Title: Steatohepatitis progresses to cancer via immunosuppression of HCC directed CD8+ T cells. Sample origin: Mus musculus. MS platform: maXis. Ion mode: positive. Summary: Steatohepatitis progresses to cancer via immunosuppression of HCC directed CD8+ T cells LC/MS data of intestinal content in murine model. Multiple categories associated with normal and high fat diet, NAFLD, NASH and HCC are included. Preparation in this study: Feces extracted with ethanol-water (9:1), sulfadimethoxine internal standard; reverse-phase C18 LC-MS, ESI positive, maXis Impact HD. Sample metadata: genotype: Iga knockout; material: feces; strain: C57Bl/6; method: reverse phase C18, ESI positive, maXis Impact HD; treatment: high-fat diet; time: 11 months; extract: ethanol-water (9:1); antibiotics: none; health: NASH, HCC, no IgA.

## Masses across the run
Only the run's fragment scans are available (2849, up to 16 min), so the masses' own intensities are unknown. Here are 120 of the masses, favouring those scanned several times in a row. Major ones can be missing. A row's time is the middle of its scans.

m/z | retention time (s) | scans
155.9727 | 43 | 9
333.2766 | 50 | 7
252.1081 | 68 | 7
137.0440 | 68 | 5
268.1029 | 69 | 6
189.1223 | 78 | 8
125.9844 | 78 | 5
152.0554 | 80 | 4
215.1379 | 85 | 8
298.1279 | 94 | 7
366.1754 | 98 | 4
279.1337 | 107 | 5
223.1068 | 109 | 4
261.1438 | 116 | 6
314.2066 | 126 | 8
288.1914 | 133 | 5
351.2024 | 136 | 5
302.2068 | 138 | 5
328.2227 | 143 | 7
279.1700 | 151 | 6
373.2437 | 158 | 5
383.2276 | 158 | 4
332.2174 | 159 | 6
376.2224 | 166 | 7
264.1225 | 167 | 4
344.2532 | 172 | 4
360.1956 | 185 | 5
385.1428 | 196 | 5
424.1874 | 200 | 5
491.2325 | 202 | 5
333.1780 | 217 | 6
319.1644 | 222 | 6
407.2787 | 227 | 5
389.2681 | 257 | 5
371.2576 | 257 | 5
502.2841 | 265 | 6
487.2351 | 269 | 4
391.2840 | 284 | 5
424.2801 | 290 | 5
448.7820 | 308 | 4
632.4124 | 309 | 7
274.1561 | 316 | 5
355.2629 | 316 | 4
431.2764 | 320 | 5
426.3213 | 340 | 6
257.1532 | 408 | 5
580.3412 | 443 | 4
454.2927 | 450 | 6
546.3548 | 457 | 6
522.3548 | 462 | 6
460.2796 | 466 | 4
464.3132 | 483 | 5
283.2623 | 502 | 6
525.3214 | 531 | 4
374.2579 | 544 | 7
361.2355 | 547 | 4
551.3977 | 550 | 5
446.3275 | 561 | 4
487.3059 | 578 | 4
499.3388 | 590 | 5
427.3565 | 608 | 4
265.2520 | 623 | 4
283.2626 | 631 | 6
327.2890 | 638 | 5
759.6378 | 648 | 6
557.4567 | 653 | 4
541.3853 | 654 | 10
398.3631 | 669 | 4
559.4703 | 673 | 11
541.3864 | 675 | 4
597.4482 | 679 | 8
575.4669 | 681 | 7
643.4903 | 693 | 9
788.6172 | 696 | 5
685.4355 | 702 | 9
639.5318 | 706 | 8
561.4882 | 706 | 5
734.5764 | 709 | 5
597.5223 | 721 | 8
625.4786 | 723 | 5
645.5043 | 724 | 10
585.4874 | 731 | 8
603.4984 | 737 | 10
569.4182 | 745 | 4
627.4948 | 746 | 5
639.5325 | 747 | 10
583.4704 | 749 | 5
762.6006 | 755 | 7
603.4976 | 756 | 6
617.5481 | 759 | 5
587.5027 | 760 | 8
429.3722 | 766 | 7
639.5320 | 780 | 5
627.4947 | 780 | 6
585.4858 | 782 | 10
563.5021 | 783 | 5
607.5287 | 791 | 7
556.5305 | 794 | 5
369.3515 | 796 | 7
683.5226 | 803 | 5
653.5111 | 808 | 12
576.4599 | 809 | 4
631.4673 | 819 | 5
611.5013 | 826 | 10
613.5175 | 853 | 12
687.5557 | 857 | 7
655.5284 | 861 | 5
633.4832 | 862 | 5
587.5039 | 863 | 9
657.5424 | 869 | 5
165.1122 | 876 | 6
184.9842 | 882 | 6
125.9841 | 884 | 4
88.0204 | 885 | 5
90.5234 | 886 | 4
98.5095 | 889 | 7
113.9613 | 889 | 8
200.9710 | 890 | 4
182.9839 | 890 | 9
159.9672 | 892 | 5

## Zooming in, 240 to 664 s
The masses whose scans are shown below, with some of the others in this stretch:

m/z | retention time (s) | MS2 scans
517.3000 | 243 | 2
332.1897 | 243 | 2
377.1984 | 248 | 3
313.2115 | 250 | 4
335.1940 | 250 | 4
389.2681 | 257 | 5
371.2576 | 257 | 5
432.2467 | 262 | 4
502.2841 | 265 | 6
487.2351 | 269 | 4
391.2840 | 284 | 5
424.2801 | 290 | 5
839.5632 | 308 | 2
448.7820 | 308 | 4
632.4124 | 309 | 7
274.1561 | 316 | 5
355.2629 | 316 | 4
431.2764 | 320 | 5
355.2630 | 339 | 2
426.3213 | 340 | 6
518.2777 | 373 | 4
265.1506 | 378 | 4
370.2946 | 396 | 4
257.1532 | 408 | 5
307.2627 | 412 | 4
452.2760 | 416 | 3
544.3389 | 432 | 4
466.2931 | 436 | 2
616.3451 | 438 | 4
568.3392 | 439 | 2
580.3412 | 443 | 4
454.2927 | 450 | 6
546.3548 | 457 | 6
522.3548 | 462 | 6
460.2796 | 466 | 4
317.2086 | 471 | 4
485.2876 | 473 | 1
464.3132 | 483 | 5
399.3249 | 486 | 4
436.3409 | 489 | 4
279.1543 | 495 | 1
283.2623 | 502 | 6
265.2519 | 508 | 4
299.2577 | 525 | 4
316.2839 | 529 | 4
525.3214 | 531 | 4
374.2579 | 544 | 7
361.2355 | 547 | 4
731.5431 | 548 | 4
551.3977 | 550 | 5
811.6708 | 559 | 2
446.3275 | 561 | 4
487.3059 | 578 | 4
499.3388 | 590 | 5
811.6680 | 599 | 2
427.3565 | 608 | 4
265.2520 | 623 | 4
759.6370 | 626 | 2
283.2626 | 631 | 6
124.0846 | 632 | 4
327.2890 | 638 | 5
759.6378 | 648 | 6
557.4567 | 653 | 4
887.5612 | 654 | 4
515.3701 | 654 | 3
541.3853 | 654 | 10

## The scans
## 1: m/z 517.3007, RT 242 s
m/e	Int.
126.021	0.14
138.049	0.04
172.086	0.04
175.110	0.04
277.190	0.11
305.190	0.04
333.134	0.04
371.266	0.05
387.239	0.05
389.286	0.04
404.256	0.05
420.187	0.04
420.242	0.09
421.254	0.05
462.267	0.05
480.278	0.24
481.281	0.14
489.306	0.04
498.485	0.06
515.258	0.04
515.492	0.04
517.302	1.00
Ion formula probably C26H46NO7S+. The selected precursor is its M+1 isotope peak.

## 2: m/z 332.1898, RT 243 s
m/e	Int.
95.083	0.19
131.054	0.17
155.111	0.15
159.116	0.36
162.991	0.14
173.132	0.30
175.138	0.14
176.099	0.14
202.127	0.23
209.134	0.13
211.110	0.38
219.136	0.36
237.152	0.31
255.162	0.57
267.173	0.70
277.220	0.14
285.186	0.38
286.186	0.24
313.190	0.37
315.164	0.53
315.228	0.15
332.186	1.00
Ion formula probably C16H30NO4S+. A better scan would help confirm this.

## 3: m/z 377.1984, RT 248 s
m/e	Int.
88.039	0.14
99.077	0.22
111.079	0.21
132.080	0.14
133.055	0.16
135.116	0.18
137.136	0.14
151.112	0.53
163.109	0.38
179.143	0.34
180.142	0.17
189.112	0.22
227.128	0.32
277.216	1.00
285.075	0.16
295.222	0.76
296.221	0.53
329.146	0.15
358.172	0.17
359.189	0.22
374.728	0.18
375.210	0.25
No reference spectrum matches. No confident formula. By mass alone: 135.116 C10H15+, 132.080 C9H10N+, 88.039 C3H6NO2+.

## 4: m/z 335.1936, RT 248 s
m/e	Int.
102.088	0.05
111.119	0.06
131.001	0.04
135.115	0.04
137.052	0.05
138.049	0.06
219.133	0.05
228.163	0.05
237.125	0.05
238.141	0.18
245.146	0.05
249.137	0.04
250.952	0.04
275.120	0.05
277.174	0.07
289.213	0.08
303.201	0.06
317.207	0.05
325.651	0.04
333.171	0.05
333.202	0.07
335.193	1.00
Fragment formulas: 277.174 C15H26NaO3+, 245.146 C9H22N2NaO4+, 238.141 C13H20NO3+, 135.115 C10H15+. C16H28N2NaO4+; most likely C16H28N2O4 as [M+Na]+. No structure assigned.

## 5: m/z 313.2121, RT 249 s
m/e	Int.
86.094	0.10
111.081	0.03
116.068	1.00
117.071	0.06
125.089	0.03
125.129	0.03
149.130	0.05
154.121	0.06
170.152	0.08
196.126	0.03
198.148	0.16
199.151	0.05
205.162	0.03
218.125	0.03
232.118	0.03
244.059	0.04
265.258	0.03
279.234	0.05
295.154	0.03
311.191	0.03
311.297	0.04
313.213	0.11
Comes out with scan 4, and together they fit one molecule, C16H28N2O4, as [M+Na]+ there and [M+H]+ here. The ion is then C16H29N2O4+.

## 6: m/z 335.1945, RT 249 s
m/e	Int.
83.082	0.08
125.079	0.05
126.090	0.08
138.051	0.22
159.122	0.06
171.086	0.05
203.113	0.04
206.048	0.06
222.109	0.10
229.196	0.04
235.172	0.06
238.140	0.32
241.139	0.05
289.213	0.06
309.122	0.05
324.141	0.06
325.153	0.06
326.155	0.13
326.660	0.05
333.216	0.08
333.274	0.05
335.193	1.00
Ion formula probably C16H28N2NaO4+. A better scan would help confirm this.

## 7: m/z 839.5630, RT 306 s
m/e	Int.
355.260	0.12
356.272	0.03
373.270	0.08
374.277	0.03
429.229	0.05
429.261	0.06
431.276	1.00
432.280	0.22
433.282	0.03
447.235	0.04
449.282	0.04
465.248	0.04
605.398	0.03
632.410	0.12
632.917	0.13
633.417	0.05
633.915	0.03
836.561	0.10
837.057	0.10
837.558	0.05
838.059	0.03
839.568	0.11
Fragments: 449.282 C33H37O+, 447.235 C25H35O7+, 431.276 C26H39O5+, 429.261 C26H37O5+, 355.260 C24H35O2+. Composition C48H80NaO10+; not identified further. Estimated probability 1.00.

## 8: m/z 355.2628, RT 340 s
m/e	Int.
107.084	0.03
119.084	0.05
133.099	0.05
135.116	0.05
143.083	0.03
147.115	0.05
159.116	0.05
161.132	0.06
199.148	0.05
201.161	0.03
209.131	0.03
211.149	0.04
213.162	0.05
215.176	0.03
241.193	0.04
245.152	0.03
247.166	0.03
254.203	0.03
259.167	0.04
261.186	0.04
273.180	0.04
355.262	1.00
Assigned product ions: 161.132 C12H17+, 159.116 C12H15+, 135.116 C10H15+, 133.099 C10H13+. Composition C24H35O2+; not identified further. Possibly formed in the source. Estimated probability 0.98.

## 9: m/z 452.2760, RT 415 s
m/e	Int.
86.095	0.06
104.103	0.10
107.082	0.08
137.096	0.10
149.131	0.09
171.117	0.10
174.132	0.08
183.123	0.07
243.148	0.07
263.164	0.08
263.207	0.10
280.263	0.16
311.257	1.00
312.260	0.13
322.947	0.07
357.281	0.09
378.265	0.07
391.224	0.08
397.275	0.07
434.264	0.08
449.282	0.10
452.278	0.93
Fragments: 434.264 C21H41NO6P+, 311.257 C19H35O3+, 149.131 C11H17+, 137.096 C9H13O+. lysophosphatidylethanolamine; LPE 16:1; C21H42NO7P; [M+H]+.

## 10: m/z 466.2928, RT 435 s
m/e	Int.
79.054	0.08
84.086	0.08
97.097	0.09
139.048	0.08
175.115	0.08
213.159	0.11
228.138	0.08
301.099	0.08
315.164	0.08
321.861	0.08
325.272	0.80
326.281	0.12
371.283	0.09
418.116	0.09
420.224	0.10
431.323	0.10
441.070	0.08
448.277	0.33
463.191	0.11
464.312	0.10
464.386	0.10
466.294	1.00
Assigned ions: 448.277 C22H43NO6P+, 325.272 C20H37O3+, 79.054 C6H7+. Lipid: LPE 17:1 (C22H44NO7P, [M+H]+).

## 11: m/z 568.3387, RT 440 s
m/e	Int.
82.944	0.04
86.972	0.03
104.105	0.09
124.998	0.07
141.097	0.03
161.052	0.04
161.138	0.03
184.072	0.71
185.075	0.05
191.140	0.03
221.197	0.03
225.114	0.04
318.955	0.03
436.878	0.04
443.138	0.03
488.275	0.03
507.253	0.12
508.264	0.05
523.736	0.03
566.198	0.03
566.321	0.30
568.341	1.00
Peaks explained: 488.275 C24H43NO7P+, 184.072 C5H15NO4P+, 124.998 C2H6O4P+, 104.105 C5H14NO+. lysophosphatidylcholine; LPC 22:6; C30H50NO7P; [M+H]+. The chain is known only by its carbons and double bonds.

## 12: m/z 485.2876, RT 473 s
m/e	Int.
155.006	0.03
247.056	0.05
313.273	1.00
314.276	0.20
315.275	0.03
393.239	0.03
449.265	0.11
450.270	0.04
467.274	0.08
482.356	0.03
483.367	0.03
Neutral losses: H4O2 (two waters) to 449.265. Level 3: C22H45O9P | [M+H]+ | LPG 16:0 or isomer. Branching and the place of the chain on the backbone are not determined.

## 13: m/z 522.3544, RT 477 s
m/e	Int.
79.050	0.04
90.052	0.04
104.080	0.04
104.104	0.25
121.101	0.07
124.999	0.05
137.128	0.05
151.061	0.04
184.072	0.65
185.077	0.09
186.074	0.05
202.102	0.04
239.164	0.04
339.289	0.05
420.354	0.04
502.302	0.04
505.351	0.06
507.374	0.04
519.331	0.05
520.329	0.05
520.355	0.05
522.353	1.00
Assigned product ions: 184.072 C5H15NO4P+, 121.101 C9H13+. Composition C26H53NO7P+; not identified further. Estimated probability 1.00. Likely class: Glycerophospholipids.

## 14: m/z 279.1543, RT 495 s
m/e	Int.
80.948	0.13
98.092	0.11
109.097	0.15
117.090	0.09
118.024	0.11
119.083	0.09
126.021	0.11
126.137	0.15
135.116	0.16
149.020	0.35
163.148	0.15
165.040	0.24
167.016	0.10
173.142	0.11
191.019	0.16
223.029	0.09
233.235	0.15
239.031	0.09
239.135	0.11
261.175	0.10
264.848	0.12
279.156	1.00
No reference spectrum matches. No confident formula. By mass alone: 163.148 C12H19+, 135.116 C10H15+.

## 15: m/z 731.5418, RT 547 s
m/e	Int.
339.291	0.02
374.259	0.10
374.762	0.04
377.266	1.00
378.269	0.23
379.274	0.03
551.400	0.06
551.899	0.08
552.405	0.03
Composition C42H76NaO8+; not identified further. Estimated probability 0.99.

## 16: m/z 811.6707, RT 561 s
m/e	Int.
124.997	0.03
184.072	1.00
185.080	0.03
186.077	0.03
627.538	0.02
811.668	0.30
sphingomyelin; SM 42:3;O2; C47H91N2O6P; [M+H]+.

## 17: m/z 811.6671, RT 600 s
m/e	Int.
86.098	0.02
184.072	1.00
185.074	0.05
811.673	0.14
Level 3: SM 42:3;O2 | C47H91N2O6P | [M+H]+.

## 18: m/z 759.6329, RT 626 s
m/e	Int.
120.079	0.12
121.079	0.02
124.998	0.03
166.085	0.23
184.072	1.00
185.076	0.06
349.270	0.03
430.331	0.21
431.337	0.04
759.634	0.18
Level 3: SM 38:1;O2 | C43H87N2O6P | [M+H]+. Only the total of carbons and double bonds is known.

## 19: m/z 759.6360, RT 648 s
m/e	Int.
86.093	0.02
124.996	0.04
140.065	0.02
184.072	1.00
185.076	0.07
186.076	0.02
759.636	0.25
Level 3: SM 38:1;O2 | C43H87N2O6P | [M+H]+. Only the total of carbons and double bonds is known.

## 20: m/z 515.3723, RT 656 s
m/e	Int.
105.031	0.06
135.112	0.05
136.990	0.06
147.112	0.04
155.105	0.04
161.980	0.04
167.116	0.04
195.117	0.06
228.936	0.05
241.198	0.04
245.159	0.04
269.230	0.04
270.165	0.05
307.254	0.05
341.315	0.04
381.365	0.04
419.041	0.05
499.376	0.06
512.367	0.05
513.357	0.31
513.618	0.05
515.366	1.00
Ion formula probably C30H52NaO5+. A better scan would help confirm this.

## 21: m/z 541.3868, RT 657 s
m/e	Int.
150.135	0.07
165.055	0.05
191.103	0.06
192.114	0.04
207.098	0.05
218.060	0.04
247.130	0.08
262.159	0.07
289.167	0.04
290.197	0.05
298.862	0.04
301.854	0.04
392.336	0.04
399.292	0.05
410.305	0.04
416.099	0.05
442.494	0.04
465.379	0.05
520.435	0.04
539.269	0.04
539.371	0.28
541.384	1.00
Ion formula probably C34H53O5+. A better scan would help confirm this.

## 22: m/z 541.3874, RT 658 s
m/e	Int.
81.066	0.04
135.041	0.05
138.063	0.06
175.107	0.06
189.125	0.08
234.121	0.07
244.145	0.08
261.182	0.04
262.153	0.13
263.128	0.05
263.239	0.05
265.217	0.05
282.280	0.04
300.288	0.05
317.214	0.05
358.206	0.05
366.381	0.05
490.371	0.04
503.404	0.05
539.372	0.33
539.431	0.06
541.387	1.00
Ion formula probably C34H53O5+. A better scan would help confirm this.

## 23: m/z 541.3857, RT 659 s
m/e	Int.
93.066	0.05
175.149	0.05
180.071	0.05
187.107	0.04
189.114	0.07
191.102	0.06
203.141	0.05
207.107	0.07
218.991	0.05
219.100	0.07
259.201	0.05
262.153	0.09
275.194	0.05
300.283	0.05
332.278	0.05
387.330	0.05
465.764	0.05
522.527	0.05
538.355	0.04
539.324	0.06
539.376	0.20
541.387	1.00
Ion formula probably C34H53O5+. A better scan would help confirm this.

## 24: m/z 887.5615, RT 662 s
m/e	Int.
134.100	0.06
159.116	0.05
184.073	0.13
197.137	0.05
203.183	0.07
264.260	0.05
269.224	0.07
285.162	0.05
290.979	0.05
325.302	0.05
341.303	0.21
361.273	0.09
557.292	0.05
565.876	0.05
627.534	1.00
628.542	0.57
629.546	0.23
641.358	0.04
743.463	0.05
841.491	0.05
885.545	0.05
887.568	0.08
Ion formula probably C47H84O13P+. A better scan would help confirm this.

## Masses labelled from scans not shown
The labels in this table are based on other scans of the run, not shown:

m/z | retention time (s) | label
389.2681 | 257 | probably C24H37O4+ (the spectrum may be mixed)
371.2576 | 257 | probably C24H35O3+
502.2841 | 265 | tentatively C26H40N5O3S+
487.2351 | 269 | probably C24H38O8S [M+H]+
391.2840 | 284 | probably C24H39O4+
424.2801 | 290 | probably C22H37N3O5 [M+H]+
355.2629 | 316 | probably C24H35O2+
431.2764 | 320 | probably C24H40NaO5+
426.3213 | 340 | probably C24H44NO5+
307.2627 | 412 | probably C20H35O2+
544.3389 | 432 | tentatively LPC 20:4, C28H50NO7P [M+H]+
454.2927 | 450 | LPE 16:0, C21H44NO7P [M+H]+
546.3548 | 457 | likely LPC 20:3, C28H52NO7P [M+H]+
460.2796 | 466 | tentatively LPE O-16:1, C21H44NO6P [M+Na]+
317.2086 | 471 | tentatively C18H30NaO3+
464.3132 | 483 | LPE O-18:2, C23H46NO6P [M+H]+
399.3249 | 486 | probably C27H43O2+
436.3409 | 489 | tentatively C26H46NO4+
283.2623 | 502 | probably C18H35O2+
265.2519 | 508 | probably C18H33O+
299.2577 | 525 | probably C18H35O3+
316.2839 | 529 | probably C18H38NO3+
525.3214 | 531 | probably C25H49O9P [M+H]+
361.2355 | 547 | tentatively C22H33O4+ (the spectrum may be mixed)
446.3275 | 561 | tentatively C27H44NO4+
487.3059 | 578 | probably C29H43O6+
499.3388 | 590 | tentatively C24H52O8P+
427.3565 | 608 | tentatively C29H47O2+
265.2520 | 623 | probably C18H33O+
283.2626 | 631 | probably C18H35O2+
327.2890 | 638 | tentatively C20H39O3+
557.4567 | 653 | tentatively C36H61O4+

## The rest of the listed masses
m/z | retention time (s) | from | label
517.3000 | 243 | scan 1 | perhaps an isotope peak of C26H46NO7S+
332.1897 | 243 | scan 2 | tentatively C16H30NO4S+
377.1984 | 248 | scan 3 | unlabelled
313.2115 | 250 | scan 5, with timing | probably [M+H]+ of the molecule that gives 335.1940 (C16H28N2O4)
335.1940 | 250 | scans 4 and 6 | probably C16H28N2O4 [M+Na]+
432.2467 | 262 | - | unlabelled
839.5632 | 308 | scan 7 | C48H80NaO10+
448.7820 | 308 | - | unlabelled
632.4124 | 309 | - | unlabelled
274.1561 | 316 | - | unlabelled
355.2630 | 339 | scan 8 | C24H35O2+
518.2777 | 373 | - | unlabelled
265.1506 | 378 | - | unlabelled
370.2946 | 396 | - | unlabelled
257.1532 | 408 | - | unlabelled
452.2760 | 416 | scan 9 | LPE 16:1, C21H42NO7P [M+H]+
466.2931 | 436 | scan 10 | LPE 17:1, C22H44NO7P [M+H]+
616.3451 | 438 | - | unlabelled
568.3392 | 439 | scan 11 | LPC 22:6, C30H50NO7P [M+H]+
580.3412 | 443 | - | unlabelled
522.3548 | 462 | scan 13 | C26H53NO7P+
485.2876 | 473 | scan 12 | tentatively LPG 16:0 or an isomer, C22H45O9P [M+H]+
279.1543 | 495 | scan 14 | unlabelled
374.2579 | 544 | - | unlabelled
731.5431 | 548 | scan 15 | C42H76NaO8+
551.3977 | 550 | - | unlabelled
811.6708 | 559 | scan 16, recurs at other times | SM 42:3;O2, C47H91N2O6P [M+H]+ (perhaps background, or a peak's tail)
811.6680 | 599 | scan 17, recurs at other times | SM 42:3;O2, C47H91N2O6P [M+H]+ (perhaps background, or a peak's tail)
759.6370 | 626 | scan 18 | SM 38:1;O2, C43H87N2O6P [M+H]+
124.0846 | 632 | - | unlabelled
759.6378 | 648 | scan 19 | SM 38:1;O2, C43H87N2O6P [M+H]+
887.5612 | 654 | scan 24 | tentatively C47H84O13P+
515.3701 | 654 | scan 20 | tentatively C30H52NaO5+
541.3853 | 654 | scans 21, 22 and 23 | tentatively C34H53O5+

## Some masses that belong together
- At 250 s, 2 masses probably come from one molecule, C16H28N2O4: 335.1940 [M+Na]+ and 313.2115 [M+H]+.